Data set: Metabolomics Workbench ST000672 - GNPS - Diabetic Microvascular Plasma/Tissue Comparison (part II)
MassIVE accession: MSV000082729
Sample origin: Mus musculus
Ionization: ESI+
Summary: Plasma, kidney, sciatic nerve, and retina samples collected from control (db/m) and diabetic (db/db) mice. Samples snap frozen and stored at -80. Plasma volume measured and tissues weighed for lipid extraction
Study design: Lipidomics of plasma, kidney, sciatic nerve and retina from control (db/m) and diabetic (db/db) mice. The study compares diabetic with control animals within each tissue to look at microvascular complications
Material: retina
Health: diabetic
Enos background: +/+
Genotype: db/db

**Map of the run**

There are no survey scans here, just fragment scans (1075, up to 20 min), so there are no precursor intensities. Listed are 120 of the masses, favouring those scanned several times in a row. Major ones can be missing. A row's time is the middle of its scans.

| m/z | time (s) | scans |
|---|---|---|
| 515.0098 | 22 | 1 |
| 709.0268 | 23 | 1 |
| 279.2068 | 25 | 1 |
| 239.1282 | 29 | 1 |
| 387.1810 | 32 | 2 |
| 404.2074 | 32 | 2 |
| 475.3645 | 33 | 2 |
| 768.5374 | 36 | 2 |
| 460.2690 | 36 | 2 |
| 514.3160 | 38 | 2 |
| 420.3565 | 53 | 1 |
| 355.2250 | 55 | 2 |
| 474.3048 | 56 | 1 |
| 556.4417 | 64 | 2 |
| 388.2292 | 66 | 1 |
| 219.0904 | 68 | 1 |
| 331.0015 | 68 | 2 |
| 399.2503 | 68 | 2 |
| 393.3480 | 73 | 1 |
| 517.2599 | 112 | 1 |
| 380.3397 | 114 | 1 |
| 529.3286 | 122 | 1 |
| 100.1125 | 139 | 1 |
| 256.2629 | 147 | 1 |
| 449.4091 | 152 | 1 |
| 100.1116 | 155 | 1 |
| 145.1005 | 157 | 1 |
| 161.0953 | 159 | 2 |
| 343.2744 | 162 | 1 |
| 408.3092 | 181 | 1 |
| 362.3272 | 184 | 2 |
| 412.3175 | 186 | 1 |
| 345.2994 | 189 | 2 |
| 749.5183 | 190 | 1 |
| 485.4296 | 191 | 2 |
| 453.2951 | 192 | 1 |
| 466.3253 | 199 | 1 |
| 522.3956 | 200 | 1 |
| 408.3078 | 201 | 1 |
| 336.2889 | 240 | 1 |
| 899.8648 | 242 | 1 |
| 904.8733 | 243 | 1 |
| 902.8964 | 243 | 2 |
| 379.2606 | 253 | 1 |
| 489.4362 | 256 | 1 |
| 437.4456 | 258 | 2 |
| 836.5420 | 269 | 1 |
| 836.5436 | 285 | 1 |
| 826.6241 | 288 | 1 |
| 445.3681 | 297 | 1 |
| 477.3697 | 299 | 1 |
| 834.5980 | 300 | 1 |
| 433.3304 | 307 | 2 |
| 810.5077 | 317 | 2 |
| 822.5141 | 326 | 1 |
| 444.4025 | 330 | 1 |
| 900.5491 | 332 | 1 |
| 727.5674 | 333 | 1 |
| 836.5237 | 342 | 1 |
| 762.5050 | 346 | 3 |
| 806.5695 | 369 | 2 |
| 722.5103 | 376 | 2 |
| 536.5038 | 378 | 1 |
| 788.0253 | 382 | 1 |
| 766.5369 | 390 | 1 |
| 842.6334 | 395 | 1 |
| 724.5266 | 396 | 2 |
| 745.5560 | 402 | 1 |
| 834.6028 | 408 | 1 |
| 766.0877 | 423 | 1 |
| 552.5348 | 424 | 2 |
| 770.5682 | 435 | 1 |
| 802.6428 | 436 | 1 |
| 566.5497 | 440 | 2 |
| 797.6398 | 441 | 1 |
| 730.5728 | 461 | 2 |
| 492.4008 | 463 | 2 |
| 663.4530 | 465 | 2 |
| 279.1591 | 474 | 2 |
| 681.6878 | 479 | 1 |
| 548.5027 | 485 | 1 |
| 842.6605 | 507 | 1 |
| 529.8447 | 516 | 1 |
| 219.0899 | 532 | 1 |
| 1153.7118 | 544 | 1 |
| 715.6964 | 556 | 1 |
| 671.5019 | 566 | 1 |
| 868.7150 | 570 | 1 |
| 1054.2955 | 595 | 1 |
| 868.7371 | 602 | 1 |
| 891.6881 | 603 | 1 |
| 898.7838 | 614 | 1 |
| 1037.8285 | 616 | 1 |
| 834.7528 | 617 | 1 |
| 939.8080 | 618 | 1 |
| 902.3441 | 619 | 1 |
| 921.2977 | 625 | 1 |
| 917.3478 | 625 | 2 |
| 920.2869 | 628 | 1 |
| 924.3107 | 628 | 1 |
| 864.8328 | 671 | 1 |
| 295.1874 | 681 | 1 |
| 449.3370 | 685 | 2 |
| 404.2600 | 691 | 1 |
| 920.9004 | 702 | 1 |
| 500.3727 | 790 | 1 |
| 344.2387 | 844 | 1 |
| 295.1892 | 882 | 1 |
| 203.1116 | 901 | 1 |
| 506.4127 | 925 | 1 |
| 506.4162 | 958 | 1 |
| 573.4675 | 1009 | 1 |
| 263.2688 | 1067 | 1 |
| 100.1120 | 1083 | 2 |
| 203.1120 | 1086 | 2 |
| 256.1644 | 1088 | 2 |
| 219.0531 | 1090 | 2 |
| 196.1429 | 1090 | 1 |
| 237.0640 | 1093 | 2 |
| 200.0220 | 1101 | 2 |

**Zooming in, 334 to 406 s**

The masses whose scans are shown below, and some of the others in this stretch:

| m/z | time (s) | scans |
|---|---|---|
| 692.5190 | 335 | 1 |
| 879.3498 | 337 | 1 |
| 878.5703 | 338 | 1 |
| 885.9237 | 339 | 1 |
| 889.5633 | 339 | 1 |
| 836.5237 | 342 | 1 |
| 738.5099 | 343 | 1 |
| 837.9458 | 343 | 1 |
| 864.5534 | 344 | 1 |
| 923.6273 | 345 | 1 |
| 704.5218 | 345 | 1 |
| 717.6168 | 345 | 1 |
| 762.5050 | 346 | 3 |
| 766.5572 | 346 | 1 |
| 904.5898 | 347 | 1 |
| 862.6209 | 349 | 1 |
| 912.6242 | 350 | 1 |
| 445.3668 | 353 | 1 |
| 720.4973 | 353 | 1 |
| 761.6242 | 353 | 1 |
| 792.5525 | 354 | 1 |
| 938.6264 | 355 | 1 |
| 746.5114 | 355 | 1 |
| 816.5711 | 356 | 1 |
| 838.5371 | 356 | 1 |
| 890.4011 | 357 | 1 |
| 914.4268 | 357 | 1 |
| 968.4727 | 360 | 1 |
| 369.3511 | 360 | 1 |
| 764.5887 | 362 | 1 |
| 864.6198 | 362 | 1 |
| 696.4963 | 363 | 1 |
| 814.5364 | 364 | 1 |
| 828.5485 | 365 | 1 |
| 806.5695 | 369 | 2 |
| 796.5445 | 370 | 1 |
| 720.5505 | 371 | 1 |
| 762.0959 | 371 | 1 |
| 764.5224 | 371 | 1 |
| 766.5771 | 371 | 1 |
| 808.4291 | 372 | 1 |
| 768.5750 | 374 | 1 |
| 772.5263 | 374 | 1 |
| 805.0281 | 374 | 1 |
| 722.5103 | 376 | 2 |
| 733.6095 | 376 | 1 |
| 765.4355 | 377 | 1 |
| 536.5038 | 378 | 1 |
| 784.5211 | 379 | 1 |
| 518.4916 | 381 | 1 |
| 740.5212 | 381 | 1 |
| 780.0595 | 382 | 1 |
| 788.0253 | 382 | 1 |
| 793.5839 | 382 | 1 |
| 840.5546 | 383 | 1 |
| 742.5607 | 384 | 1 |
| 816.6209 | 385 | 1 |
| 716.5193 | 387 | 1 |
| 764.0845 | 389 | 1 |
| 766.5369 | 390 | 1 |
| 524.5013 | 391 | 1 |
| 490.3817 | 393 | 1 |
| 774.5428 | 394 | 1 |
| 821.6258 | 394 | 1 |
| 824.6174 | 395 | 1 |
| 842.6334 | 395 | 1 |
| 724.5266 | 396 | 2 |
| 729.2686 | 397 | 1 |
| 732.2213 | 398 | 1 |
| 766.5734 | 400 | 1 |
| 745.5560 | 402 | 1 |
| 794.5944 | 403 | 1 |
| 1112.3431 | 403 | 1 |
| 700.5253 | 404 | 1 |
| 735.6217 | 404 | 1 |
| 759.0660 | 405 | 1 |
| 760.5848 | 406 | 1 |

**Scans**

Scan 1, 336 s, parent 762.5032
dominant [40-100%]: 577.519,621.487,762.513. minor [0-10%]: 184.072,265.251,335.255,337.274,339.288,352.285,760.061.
Ion formula probably C43H73NO8P+. Estimated probability 0.83. Class: Glycerophospholipids.
Peak assignments:
  184.072 = C5H15NO4P+
  577.519 = C37H69O4+
  621.487 = C41H65O4+
  762.513 = C43H73NO8P+ (precursor)

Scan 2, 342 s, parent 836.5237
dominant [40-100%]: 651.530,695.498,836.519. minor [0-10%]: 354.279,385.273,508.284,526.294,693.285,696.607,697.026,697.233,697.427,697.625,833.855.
Level 3: PE 44:12 | C49H74NO8P | [M+H]+.
Peak assignments:
  354.279 = C24H36NO+
  836.519 = C49H75NO8P+ (precursor)

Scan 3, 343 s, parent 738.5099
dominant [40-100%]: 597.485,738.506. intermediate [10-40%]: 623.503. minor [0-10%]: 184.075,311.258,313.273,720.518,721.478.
Fragments are those of a phosphatidylethanolamine. Mass fits PE 36:5, C41H72NO8P, as [M+H]+.
Peak assignments:
  311.258 = C19H35O3+
  623.503 = C37H70NO4P+•
  738.506 = C41H73NO8P+ (precursor)

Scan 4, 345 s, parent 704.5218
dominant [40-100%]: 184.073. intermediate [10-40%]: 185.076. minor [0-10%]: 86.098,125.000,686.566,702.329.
[M+H]+ of PC 30:1, C38H74NO8P (rule-based lipid annotation).
Peak assignments:
  125.000 = C2H6O4P+
  184.073 = C5H15NO4P+

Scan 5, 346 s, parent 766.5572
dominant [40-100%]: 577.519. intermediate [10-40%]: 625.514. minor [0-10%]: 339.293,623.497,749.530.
Level 3: PG 34:1 | C40H77O10P | [M+NH4]+.
Peak assignments:
  577.519 = C37H69O4+
  625.514 = C34H74O7P+
  749.530 = C40H78O10P+ (loss of NH3)

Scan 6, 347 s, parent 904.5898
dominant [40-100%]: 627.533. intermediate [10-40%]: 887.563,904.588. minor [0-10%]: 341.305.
C47H87NO13P+; most likely C47H83O13P as [M+NH4]+. No structure assigned. Estimated probability 0.99.
Peak assignments:
  341.305 = C21H41O3+
  627.533 = C41H71O4+
  887.563 = C47H84O13P+ (loss of NH3)
  904.588 = C47H87NO13P+ (precursor)

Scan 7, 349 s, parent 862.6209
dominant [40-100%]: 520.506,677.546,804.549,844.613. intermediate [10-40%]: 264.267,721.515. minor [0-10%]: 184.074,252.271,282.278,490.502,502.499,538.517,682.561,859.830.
C46H88NO13+; most likely C46H87NO13 as [M+H]+. No structure assigned. Estimated probability 0.97. Class: Sphingolipids.
Peak assignments:
  264.267 = C18H34N+
  502.499 = C34H64NO+
  520.506 = C34H66NO2+
  538.517 = C34H68NO3+
  804.549 = C42H78NO13+ (loss of C4H10)
  844.613 = C46H86NO12+ (loss of H2O)

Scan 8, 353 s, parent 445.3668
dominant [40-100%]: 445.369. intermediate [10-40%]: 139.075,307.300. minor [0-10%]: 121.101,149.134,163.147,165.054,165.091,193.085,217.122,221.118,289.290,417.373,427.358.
Composition C29H49O3+; not identified further. Estimated probability 0.98.
Peak assignments:
  121.101 = C9H13+
  139.075 = C8H11O2+
  165.054 = C9H9O3+
  165.091 = C10H13O2+
  193.085 = C11H13O3+
  217.122 = C14H17O2+
  221.118 = C13H17O3+
  289.290 = C21H37+
  307.300 = C21H39O+
  417.373 = C28H49O2+ (loss of CO)
  427.358 = C29H47O2+ (loss of H2O)
  445.369 = C29H49O3+ (precursor)

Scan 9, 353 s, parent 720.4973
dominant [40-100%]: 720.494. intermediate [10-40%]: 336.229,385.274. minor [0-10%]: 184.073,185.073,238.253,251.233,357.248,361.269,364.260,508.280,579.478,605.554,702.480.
Composition C41H71NO7P+; not identified further. Estimated probability 0.99. Class: Glycerophospholipids.
Peak assignments:
  184.073 = C5H15NO4P+
  238.253 = C16H32N+
  336.229 = C16H35NO4P+
  385.274 = C25H37O3+
  508.280 = C27H43NO6P+
  579.478 = C39H63O3+
  720.494 = C41H71NO7P+ (precursor)

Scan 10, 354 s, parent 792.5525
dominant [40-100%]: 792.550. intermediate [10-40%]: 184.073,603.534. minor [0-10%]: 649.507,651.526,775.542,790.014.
Ion formula probably C45H79NO8P+. Estimated probability 0.79.
Peak assignments:
  184.073 = C5H15NO4P+
  603.534 = C39H71O4+
  792.550 = C45H79NO8P+ (precursor)

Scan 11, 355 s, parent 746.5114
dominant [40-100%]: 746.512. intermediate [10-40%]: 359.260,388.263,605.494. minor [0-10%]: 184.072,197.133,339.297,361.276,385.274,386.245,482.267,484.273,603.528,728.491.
Composition C43H73NO7P+; not identified further. Estimated probability 1.00.
Peak assignments:
  359.260 = C23H35O3+
  385.274 = C25H37O3+
  386.245 = C20H37NO4P+
  482.267 = C25H41NO6P+
  605.494 = C41H65O3+
  746.512 = C43H73NO7P+ (precursor)

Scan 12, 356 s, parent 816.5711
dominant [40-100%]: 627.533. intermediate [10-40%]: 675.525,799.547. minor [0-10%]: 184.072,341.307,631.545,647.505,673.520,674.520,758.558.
Ion formula probably C44H83NO10P+. Estimated probability 0.90.
Peak assignments:
  341.307 = C21H41O3+
  627.533 = C41H71O4+
  799.547 = C44H80O10P+ (loss of NH3)

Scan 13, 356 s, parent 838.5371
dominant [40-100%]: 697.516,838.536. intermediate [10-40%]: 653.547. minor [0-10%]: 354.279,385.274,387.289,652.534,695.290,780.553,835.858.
Level 3: PE 44:11 | C49H76NO8P | [M+H]+. Only the total of carbons and double bonds is known.
Peak assignments:
  653.547 = C43H73O4+
  838.536 = C49H77NO8P+ (precursor)

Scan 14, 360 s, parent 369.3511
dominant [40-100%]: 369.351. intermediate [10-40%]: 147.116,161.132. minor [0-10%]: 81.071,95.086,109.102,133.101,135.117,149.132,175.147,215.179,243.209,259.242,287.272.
Composition C27H45+; not identified further. Estimated probability 1.00. Class: Steroids and steroid derivatives.
Peak assignments:
  81.071 = C6H9+
  95.086 = C7H11+
  109.102 = C8H13+
  133.101 = C10H13+
  135.117 = C10H15+
  147.116 = C11H15+
  149.132 = C11H17+
  161.132 = C12H17+
  175.147 = C13H19+
  215.179 = C16H23+
  259.242 = C19H31+
  287.272 = C21H35+ (loss of C6H10)
  369.351 = C27H45+ (precursor)

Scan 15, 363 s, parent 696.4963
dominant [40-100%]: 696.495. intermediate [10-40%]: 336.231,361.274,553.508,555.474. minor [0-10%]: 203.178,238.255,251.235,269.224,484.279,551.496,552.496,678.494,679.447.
A weak lead: PE O-34:5, C39H70NO7P, [M+H]+. Estimated probability 0.52.
Peak assignments:
  203.178 = C15H23+
  361.274 = C23H37O3+
  552.496 = C34H66NO4+
  696.495 = C39H71NO7P+ (precursor)

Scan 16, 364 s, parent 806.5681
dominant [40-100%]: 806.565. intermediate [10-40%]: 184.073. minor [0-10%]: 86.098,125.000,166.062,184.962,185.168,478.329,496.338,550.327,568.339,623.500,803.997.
PC 38:6, C46H80NO8P, [M+H]+; phosphatidylcholine by its class-specific fragments.
Peak assignments:
  125.000 = C2H6O4P+
  184.073 = C5H15NO4P+
  496.338 = C24H51NO7P+
  806.565 = C46H81NO8P+ (precursor)

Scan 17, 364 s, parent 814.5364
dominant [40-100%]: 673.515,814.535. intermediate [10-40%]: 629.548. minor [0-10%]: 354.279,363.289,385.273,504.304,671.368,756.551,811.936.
PE 42:9, C47H76NO8P, [M+H]+; phosphatidylethanolamine by its class-specific fragments.
Peak assignments:
  629.548 = C41H73O4+
  814.535 = C47H77NO8P+ (precursor)

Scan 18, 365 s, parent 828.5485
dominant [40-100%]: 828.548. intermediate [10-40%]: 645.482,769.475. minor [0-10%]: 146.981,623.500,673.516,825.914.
Comes out with scan 16, and together they fit one molecule, C46H80NO8P, as [M+H]+ there and [M+Na]+ here. The ion is then C46H80NNaO8P+.
Peak assignments:
  769.475 = C43H71NaO8P+ (loss of C3H9N)
  828.548 = C46H80NNaO8P+ (precursor)

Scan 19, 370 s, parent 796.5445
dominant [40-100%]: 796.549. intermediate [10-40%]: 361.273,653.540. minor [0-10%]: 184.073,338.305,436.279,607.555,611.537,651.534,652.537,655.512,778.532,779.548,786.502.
A weak lead: PS O-38:5, C44H78NO9P, [M+H]+. Estimated probability 0.50.
Peak assignments:
  184.073 = C5H15NO4P+
  338.305 = C21H40NO2+
  361.273 = C23H37O3+
  611.537 = C41H71O3+
  779.548 = C44H78NO8P+•
  796.549 = C44H79NO9P+ (precursor)

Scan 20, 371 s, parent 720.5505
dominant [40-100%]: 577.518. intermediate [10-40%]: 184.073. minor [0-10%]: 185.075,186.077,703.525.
Composition C39H79NO8P+; not identified further. Estimated probability 0.98. Class: Glycerophospholipids.
Peak assignments:
  184.073 = C5H15NO4P+
  577.518 = C37H69O4+
  703.525 = C39H76O8P+ (loss of NH3)

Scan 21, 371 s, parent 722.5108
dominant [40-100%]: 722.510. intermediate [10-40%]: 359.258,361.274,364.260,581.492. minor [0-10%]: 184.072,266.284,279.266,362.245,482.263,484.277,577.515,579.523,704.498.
C41H73NO7P+; most likely C41H72NO7P as [M+H]+. No structure assigned. Estimated probability 0.96. Class: Glycerophospholipids.
Peak assignments:
  184.072 = C5H15NO4P+
  266.284 = C18H36N+
  359.258 = C23H35O3+
  361.274 = C23H37O3+
  362.245 = C18H37NO4P+
  364.260 = C18H39NO4P+
  704.498 = C41H71NO6P+ (loss of H2O)
  722.510 = C41H73NO7P+ (precursor)

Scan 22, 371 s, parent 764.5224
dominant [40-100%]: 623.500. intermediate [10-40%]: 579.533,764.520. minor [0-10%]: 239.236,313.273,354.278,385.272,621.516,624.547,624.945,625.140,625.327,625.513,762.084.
Level 3: PE 38:6 | C43H74NO8P | [M+H]+.
Peak assignments:
  313.273 = C19H37O3+
  579.533 = C37H71O4+
  764.520 = C43H75NO8P+ (precursor)

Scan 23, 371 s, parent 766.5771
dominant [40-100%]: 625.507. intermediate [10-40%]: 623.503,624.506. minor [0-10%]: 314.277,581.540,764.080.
Ion formula probably C44H81NO7P+. Estimated probability 0.82. Class: Glycerophospholipids.

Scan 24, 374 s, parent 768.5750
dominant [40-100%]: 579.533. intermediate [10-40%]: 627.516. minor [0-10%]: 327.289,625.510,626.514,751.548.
Fragments are those of a phosphatidylglycerol (or its isomer BMP). Mass fits PG 34:0, C40H79O10P, as [M+NH4]+.
Peak assignments:
  579.533 = C37H71O4+
  626.514 = C33H73NO7P+
  751.548 = C40H80O10P+ (loss of NH3)

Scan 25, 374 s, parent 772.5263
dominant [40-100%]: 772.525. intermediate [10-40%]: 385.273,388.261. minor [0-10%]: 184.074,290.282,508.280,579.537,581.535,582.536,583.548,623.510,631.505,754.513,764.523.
Probably PE O-40:9, C45H74NO7P, as [M+H]+. Estimated probability 0.71.
Peak assignments:
  388.261 = C20H39NO4P+
  508.280 = C27H43NO6P+
  583.548 = C40H71O2+
  754.513 = C45H73NO6P+ (loss of H2O)
  772.525 = C45H75NO7P+ (precursor)

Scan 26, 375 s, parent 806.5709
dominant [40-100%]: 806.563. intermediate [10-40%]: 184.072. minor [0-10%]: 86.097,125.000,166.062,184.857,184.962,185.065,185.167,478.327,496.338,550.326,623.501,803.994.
Fragments are those of a phosphatidylcholine. Mass fits PC 38:6, C46H80NO8P, as [M+H]+.
Peak assignments:
  86.097 = C5H12N+
  125.000 = C2H6O4P+
  184.072 = C5H15NO4P+
  496.338 = C24H51NO7P+
  550.326 = C30H49NO6P+
  806.563 = C46H81NO8P+ (precursor)

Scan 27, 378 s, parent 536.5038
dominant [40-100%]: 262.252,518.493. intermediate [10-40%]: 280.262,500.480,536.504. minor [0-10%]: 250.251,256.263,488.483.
C34H66NO3+; most likely C34H65NO3 as [M+H]+. No structure assigned. Estimated probability 1.00. Class: Sphingolipids.
Peak assignments:
  262.252 = C18H32N+
  280.262 = C18H34NO+
  500.480 = C34H62NO+ (loss of 2 H2O)
  518.493 = C34H64NO2+ (loss of H2O)
  536.504 = C34H66NO3+ (precursor)

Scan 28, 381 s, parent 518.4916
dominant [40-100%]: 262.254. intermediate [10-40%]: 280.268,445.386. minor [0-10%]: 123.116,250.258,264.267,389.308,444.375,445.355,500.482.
Appears at about the same time as scan 27, and together they fit one molecule, C34H65NO3, as [M+H]+ there and [M+H-H2O]+ here. That would make the ion C34H64NO2+.
Peak assignments:
  262.254 = C18H32N+
  264.267 = C18H34N+
  500.482 = C34H62NO+ (loss of H2O)

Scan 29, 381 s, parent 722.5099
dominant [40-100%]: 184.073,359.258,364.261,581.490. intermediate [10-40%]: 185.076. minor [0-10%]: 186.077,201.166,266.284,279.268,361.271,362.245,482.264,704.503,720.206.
Composition C41H73NO7P+; not identified further. Estimated probability 1.00. Class: Glycerophospholipids.
Peak assignments:
  184.073 = C5H15NO4P+
  266.284 = C18H36N+
  279.268 = C19H35O+
  359.258 = C23H35O3+
  362.245 = C18H37NO4P+
  364.261 = C18H39NO4P+
  482.264 = C25H41NO6P+
  704.503 = C41H71NO6P+ (loss of H2O)

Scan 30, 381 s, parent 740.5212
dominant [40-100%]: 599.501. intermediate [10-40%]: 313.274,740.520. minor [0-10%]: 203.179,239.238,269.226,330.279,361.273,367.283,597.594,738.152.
phosphatidylethanolamine; PE 36:4; C41H74NO8P; [M+H]+.
Peak assignments:
  313.274 = C19H37O3+
  599.501 = C39H67O4+
  740.520 = C41H75NO8P+ (precursor)

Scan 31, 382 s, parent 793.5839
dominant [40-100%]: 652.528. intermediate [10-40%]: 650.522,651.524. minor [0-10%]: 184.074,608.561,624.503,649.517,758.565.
A weak lead: SM 40:6;O3, C45H81N2O7P, [M+H]+. Estimated probability 0.65.

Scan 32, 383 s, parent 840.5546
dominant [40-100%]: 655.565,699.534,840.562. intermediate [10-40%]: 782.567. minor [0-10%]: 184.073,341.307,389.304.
[M+H]+ of PE 44:10, C49H78NO8P (rule-based lipid annotation). Sum composition; the individual chains are not resolved.
Peak assignments:
  655.565 = C43H75O4+
  840.562 = C49H79NO8P+ (precursor)

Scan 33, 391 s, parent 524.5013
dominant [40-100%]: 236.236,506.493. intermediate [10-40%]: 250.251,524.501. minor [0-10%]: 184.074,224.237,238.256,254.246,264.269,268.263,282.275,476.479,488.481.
A weak lead: Cer 33:1;O2, C33H65NO3, [M+H]+. Estimated probability 0.52.
Peak assignments:
  224.237 = C15H30N+
  236.236 = C16H30N+
  264.269 = C18H34N+
  488.481 = C33H62NO+ (loss of 2 H2O)
  506.493 = C33H64NO2+ (loss of H2O)
  524.501 = C33H66NO3+ (precursor)

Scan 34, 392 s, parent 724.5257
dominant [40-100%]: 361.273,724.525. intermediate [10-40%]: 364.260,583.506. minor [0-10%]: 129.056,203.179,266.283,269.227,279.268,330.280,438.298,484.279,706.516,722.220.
A weak lead: PE O-36:5, C41H74NO7P, [M+H]+. Estimated probability 0.59.
Peak assignments:
  203.179 = C15H23+
  266.283 = C18H36N+
  279.268 = C19H35O+
  361.273 = C23H37O3+
  364.260 = C18H39NO4P+
  583.506 = C39H67O3+
  706.516 = C41H73NO6P+ (loss of H2O)
  724.525 = C41H75NO7P+ (precursor)

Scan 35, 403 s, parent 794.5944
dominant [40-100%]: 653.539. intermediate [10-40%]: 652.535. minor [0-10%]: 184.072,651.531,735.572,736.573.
Ion formula probably C46H83NO7P+. The selected precursor is its M+2 isotope peak. Estimated probability 0.66.

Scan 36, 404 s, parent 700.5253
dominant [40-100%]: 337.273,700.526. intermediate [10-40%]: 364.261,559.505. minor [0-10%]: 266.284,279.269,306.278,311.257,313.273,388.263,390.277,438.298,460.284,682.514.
A weak lead: PE O-34:3, C39H74NO7P, [M+H]+. Estimated probability 0.58.
Peak assignments:
  313.273 = C19H37O3+
  337.273 = C21H37O3+
  364.261 = C18H39NO4P+
  460.284 = C23H43NO6P+
  559.505 = C37H67O3+
  700.526 = C39H75NO7P+ (precursor)

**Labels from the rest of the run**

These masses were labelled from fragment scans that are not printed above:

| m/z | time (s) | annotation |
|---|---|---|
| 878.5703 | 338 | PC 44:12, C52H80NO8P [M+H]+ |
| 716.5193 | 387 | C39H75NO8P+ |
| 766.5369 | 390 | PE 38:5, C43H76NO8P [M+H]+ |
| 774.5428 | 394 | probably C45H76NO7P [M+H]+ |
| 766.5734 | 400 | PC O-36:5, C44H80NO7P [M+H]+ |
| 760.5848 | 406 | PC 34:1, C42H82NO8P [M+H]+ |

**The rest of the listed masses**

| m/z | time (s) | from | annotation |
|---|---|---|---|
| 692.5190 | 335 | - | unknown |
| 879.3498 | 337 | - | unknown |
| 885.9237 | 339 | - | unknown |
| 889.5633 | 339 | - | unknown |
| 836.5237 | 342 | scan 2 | PE 44:12, C49H74NO8P [M+H]+ |
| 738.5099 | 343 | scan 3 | PE 36:5, C41H72NO8P [M+H]+ |
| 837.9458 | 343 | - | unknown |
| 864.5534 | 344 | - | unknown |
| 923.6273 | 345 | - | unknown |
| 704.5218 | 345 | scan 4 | PC 30:1, C38H74NO8P [M+H]+ |
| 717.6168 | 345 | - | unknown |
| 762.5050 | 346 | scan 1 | tentatively C43H73NO8P+ |
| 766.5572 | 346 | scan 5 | PG 34:1 or its isomer BMP, C40H77O10P [M+NH4]+ |
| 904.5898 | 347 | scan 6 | probably C47H83O13P [M+NH4]+ |
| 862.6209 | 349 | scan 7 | probably C46H87NO13 [M+H]+ |
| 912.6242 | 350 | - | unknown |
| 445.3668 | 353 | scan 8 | C29H49O3+ |
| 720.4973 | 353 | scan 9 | C41H71NO7P+ |
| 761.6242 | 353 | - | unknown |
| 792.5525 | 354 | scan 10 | tentatively C45H79NO8P+ |
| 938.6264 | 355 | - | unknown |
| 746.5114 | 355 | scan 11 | C43H73NO7P+ |
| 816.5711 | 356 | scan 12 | tentatively C44H83NO10P+ |
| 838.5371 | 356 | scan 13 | PE 44:11, C49H76NO8P [M+H]+ |
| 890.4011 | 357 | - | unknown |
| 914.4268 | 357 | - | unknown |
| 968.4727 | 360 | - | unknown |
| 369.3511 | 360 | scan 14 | C27H45+ |
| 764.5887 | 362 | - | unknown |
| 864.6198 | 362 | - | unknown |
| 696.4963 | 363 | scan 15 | tentatively PE O-34:5, C39H70NO7P [M+H]+ |
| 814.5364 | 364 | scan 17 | PE 42:9, C47H76NO8P [M+H]+ |
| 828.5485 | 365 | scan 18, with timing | probably [M+Na]+ of the molecule that gives 806.5695 (PC 38:6) |
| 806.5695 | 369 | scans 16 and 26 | PC 38:6, C46H80NO8P [M+H]+ |
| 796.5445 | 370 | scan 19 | tentatively PS O-38:5, C44H78NO9P [M+H]+ |
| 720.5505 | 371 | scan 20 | C39H79NO8P+ |
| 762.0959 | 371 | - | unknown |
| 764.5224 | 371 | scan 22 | PE 38:6, C43H74NO8P [M+H]+ |
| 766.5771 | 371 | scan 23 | tentatively C44H81NO7P+ |
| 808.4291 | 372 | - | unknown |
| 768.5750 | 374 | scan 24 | PG 34:0 or its isomer BMP, C40H79O10P [M+NH4]+ |
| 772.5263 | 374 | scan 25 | likely PE O-40:9, C45H74NO7P [M+H]+ |
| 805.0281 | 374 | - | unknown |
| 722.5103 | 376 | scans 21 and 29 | probably C41H72NO7P [M+H]+ |
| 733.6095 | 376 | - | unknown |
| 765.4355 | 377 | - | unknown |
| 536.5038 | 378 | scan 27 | probably C34H65NO3 [M+H]+ |
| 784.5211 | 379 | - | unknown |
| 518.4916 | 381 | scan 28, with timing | probably [M+H-H2O]+ of the molecule that gives 536.5038 (C34H65NO3) |
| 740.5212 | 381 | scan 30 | PE 36:4, C41H74NO8P [M+H]+ |
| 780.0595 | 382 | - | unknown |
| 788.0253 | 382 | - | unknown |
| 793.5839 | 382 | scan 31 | tentatively SM 40:6;O3, C45H81N2O7P [M+H]+ |
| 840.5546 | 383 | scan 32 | PE 44:10, C49H78NO8P [M+H]+ |
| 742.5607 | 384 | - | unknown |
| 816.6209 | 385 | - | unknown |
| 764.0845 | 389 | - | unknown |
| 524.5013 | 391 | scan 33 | tentatively Cer 33:1;O2, C33H65NO3 [M+H]+ |
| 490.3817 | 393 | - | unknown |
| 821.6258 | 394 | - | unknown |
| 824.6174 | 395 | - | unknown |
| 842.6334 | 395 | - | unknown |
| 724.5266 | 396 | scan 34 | tentatively PE O-36:5, C41H74NO7P [M+H]+ |
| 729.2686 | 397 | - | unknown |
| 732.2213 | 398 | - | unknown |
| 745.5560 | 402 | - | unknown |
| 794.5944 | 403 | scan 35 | perhaps an isotope peak of C46H83NO7P+ |
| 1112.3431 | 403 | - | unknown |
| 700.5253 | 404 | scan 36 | tentatively PE O-34:3, C39H74NO7P [M+H]+ |
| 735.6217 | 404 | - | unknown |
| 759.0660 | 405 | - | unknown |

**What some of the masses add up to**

- At 369 s, 2 masses probably come from one molecule, PC 38:6 (C46H80NO8P): 806.5695 [M+H]+ and 828.5485 [M+Na]+.
- At 378 s, 2 masses probably come from one molecule, C34H65NO3: 536.5038 [M+H]+ and 518.4916 [M+H-H2O]+.